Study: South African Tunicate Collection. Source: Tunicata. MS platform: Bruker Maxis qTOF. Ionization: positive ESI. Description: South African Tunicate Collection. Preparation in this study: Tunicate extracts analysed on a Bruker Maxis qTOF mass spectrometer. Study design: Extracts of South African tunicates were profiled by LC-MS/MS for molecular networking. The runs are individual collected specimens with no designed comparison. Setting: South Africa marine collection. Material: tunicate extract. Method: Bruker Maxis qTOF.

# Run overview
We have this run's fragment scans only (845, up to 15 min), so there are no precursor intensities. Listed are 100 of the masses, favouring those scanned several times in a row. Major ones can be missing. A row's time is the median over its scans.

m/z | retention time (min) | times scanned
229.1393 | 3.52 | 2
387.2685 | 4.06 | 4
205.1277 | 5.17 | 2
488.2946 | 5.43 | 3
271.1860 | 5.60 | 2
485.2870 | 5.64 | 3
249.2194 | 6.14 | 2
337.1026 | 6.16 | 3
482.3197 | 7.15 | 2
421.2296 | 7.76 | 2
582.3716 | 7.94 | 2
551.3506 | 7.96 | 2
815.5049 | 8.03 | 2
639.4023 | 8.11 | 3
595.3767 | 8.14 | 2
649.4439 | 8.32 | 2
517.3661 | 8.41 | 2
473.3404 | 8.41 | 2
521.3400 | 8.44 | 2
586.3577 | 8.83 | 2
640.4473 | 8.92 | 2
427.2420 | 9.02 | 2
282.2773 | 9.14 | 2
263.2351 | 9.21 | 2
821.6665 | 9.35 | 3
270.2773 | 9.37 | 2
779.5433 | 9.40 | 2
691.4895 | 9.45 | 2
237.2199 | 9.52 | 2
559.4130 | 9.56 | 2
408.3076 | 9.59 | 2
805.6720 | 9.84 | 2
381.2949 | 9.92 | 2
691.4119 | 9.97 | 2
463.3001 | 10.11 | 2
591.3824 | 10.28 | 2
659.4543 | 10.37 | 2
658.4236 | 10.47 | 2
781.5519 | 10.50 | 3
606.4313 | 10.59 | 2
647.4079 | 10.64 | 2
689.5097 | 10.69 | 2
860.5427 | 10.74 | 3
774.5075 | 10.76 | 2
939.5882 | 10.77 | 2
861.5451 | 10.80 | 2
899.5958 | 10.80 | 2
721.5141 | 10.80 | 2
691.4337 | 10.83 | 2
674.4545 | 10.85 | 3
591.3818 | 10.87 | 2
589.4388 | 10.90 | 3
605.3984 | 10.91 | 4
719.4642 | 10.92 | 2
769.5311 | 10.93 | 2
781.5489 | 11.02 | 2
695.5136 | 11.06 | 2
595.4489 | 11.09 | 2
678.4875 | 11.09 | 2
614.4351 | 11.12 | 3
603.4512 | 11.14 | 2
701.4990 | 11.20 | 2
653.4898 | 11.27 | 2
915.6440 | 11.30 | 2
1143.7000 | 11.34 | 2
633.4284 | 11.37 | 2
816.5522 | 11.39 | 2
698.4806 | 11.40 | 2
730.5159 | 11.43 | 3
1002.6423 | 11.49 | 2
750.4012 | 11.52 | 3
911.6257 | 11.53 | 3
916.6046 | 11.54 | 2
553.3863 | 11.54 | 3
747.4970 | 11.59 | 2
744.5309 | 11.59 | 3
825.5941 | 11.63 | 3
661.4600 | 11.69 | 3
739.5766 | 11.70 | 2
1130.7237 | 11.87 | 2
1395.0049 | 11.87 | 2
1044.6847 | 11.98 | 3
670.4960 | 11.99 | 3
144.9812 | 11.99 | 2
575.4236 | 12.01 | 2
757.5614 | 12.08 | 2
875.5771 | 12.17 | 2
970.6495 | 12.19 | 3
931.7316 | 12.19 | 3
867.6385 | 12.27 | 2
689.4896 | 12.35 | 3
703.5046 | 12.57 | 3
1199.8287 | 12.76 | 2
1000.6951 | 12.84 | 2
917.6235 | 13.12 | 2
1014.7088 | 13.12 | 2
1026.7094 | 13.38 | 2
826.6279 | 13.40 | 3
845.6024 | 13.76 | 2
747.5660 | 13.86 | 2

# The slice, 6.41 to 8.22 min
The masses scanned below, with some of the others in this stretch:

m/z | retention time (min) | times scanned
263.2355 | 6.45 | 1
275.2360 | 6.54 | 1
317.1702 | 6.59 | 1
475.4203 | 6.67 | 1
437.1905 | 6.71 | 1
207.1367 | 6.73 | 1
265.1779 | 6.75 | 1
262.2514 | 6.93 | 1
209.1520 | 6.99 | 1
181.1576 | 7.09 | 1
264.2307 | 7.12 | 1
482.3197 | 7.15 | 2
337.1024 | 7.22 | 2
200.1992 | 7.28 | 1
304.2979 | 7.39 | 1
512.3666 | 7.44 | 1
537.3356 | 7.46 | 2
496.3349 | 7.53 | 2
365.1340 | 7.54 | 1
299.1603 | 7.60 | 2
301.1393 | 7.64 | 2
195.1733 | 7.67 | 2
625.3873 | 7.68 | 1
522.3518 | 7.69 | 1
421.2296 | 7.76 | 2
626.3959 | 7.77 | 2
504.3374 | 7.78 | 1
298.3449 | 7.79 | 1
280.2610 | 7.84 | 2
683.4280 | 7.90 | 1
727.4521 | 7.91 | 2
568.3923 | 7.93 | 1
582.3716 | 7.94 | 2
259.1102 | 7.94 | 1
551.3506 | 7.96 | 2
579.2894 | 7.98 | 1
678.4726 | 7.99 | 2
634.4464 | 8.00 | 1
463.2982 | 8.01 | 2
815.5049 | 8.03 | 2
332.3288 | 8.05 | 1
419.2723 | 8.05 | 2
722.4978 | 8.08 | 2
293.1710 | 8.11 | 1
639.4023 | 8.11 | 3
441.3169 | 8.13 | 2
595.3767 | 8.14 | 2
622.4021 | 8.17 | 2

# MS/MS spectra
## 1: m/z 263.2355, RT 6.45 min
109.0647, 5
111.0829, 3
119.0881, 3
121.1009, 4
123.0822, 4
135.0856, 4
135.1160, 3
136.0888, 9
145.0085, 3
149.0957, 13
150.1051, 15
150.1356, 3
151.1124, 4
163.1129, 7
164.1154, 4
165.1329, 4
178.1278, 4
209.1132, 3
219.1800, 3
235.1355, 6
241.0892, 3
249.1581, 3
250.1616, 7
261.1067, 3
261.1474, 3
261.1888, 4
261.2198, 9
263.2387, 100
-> Best ion formula, uncertain: C18H31O+. A better scan would help confirm this.

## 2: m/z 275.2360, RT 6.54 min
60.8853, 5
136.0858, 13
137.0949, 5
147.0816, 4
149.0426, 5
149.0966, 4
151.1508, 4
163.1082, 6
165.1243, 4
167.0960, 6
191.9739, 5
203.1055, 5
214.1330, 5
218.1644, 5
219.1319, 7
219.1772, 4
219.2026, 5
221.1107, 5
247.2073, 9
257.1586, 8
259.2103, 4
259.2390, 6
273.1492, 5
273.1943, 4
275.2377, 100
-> Best ion formula, uncertain: C19H31O+. A better scan would help confirm this.

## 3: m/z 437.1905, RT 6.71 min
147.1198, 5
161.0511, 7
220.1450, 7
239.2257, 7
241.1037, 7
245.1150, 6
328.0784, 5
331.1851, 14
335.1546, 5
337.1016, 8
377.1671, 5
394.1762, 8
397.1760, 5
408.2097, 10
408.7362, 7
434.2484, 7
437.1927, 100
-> Best ion formula, uncertain: C24H30NaO6+. This ion alone may not settle the call.

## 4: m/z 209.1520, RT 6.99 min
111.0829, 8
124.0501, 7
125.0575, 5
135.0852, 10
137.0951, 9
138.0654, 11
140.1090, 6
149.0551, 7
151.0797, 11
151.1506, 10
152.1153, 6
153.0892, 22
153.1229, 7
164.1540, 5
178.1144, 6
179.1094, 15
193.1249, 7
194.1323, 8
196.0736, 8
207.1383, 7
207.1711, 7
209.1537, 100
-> Best ion formula, uncertain: C13H21O2+. A better scan would help confirm this.

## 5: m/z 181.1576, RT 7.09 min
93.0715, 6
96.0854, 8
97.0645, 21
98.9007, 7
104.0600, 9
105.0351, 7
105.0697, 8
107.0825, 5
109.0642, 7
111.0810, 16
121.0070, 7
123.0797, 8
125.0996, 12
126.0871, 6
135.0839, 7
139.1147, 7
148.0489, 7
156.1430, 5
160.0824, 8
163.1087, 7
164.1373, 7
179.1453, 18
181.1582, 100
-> Best ion formula, uncertain: C12H21O+.

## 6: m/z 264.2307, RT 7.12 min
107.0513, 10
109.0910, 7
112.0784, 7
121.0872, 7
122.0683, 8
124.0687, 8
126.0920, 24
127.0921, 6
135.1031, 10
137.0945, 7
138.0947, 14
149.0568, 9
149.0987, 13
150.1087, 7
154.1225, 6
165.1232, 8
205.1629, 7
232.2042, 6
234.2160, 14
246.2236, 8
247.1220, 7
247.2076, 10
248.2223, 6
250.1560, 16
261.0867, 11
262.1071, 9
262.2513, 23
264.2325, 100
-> Best ion formula, uncertain: C17H30NO+. A better scan would help confirm this.

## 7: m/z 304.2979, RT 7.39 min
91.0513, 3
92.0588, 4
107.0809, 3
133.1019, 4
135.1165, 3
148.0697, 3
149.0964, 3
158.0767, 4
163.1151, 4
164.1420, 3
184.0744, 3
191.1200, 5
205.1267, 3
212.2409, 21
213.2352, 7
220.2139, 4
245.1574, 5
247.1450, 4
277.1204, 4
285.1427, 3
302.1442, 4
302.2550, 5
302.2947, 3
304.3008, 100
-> Best ion formula, uncertain: C21H38N+.

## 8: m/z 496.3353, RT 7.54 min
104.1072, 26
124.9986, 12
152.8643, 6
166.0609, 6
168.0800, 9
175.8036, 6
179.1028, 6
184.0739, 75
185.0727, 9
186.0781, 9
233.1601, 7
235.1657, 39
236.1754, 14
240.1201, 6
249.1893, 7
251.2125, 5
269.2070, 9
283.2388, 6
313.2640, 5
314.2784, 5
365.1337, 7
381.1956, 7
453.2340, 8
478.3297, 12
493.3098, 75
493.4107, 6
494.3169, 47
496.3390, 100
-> The ion is C24H51NO7P+. A better scan would help confirm this.

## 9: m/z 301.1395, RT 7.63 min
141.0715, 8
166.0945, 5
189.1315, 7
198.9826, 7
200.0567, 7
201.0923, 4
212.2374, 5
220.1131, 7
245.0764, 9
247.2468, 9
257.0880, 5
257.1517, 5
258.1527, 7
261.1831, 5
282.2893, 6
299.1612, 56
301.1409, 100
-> Best ion formula, uncertain: C16H22NaO4+. A better scan would help confirm this.

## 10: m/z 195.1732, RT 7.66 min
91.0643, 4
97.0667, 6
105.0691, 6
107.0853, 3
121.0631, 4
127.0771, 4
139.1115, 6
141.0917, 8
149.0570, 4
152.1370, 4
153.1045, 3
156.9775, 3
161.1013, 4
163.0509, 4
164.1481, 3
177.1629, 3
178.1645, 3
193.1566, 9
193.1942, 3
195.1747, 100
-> The ion is C13H23O+. A better scan would help confirm this.

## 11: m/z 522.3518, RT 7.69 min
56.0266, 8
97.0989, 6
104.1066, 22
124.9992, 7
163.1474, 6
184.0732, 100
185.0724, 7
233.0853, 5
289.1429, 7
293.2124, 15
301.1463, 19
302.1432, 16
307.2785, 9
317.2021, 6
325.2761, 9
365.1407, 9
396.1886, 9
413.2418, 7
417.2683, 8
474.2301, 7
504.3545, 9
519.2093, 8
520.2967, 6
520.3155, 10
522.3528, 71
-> Best ion formula, uncertain: C26H53NO7P+. Confidence 0.51. Likely class: Glycerophospholipids.
Annotated peaks: 104.1066: C5H14NO+ | 124.9992: C2H6O4P+ | 163.1474: C12H19+ | 184.0732: C5H15NO4P+ | 289.1429: C10H26O7P+ | 325.2761: C20H37O3+ | 522.3528: precursor

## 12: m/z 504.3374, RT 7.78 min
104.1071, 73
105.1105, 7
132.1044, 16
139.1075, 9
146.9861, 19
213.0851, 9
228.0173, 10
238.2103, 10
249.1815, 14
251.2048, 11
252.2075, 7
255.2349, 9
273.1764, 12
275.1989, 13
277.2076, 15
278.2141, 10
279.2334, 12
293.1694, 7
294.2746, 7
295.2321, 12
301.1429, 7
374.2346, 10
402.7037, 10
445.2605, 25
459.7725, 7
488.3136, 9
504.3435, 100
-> Probably LPC O-16:0, C24H52NO6P, as [M+Na]+. This ion alone may not settle the call. Confidence 0.74.
Annotated peaks: 104.1071: C5H14NO+ | 488.3136: C23H48NNaO6P+ loss of CH4 | 504.3435: precursor

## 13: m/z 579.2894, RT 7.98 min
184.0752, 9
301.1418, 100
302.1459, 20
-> Best ion formula, uncertain: C32H44NaO8+. A better scan would help confirm this. Confidence 0.75.

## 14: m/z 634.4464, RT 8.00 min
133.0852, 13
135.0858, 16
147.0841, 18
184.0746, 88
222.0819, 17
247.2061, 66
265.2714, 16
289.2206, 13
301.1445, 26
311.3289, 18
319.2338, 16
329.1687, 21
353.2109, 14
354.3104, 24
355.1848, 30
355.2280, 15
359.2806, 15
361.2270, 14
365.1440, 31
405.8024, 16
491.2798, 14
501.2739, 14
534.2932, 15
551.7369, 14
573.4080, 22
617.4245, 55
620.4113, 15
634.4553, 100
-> Lipid: PC 25:1 (C33H64NO8P, [M+H]+).
Annotated peaks: 247.2061: C17H27O+ | 301.1445: C18H21O4+ | 311.3289: C21H43O+ | 353.2109: C16H34O6P+ | 359.2806: C20H39O5+ | 491.2798: C24H44O8P+

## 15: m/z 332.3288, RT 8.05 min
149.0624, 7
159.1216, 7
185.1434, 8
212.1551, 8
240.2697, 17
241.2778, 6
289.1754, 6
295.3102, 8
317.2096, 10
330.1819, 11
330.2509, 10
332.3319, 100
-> Tentatively Benzyl-dimethyl-tetradecylammonium, CCCCCCCCCCCCCC[N+](C)(C)Cc1ccccc1 or a related isomer (C23H42N, [M]+).

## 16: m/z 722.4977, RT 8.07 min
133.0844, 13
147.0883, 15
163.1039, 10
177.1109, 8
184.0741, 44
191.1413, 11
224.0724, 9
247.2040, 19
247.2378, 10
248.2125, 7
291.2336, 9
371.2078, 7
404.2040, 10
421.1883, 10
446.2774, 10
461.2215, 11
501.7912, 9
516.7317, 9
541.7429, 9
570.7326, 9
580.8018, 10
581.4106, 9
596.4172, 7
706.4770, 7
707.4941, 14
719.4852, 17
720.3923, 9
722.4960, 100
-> Tentatively the lipid PS 31:0 (C37H72NO10P, [M+H]+).

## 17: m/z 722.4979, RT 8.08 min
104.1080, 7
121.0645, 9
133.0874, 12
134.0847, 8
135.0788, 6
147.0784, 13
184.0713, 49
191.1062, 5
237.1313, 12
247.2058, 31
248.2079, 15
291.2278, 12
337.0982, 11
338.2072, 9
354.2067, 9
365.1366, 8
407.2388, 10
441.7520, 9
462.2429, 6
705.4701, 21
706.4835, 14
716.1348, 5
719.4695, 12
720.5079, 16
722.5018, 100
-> Losses from the precursor: NH3 to 705.4701. Fragments with one fitting formula: 104.1080 C5H14NO+.

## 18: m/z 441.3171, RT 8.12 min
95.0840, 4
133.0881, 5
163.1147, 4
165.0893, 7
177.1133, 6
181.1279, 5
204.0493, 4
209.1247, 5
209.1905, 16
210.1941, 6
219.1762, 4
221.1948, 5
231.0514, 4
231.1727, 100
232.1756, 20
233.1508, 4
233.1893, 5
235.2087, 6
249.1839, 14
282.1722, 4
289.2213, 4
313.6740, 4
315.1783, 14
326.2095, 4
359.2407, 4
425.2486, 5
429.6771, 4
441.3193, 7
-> No confident match or formula.

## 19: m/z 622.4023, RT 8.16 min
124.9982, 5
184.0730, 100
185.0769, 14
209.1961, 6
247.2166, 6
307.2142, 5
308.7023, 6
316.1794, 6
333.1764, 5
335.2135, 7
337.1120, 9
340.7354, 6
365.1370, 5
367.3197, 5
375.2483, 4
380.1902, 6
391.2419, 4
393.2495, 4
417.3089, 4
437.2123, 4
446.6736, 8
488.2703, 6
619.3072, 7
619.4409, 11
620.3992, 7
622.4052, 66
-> Likely formula C31H60NO9P ([M+H]+, ion C31H61NO9P+). Confidence 0.86. Likely class: Glycerophospholipids. A better scan would help confirm this.
Annotated peaks: 184.0730: C5H15NO4P+ | 365.1370: C15H26O8P+ | 367.3197: C23H43O3+

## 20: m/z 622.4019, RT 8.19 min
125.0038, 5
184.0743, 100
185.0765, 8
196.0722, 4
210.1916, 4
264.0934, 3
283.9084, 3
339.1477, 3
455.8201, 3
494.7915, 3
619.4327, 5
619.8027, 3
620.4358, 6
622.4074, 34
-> Likely formula C31H60NO9P ([M+H]+, ion C31H61NO9P+). Confidence 0.88. Likely class: Glycerophospholipids. A better scan would help confirm this.
Annotated peaks: 184.0743: C5H15NO4P+ | 196.0722: C6H15NO4P+ | 622.4074: precursor

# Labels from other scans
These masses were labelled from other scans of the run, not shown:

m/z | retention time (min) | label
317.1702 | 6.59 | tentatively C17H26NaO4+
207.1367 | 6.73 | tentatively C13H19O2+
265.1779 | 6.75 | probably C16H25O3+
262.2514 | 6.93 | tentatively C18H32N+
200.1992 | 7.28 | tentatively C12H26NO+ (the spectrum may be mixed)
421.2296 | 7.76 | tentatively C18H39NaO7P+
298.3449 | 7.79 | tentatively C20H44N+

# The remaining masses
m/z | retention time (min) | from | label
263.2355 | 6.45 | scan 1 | tentatively C18H31O+
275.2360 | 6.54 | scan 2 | tentatively C19H31O+
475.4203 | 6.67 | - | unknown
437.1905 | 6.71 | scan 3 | tentatively C24H30NaO6+
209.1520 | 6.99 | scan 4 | tentatively C13H21O2+
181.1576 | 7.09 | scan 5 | tentatively C12H21O+
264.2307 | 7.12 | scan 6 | tentatively C17H30NO+
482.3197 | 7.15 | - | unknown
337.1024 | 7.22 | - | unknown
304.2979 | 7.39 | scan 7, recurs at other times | tentatively C21H38N+ (perhaps background, or a peak's tail)
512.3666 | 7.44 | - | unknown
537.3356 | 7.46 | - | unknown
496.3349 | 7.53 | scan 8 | probably C24H51NO7P+
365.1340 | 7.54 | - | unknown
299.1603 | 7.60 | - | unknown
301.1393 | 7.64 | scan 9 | tentatively C16H22NaO4+
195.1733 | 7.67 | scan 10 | probably C13H23O+
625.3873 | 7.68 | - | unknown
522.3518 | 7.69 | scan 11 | tentatively C26H53NO7P+
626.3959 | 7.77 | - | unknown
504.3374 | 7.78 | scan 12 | likely LPC O-16:0, C24H52NO6P [M+Na]+
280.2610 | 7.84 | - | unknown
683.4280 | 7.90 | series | likely an ethoxylated polymer, in a series with steps of C2H4O
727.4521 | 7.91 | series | likely an ethoxylated polymer, in a series with steps of C2H4O
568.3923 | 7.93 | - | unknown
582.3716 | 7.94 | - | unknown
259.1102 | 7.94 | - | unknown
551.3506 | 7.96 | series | likely an ethoxylated polymer, in a series with steps of C2H4O
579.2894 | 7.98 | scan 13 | tentatively C32H44NaO8+
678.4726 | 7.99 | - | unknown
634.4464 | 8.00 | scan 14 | PC 25:1, C33H64NO8P [M+H]+
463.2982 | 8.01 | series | likely an ethoxylated polymer, in a series with steps of C2H4O
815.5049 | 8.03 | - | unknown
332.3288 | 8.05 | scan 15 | tentatively Benzyl-dimethyl-tetradecylammonium or an isomer, C23H42N [M]+, usually a lab contaminant
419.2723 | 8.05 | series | likely an ethoxylated polymer, in a series with steps of C2H4O
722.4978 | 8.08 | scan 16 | tentatively PS 31:0, C37H72NO10P [M+H]+
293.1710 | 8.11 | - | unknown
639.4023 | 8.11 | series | likely an ethoxylated polymer, in a series with steps of C2H4O
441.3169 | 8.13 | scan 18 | unknown
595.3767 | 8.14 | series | likely an ethoxylated polymer, in a series with steps of C2H4O
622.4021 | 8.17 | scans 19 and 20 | probably C31H60NO9P [M+H]+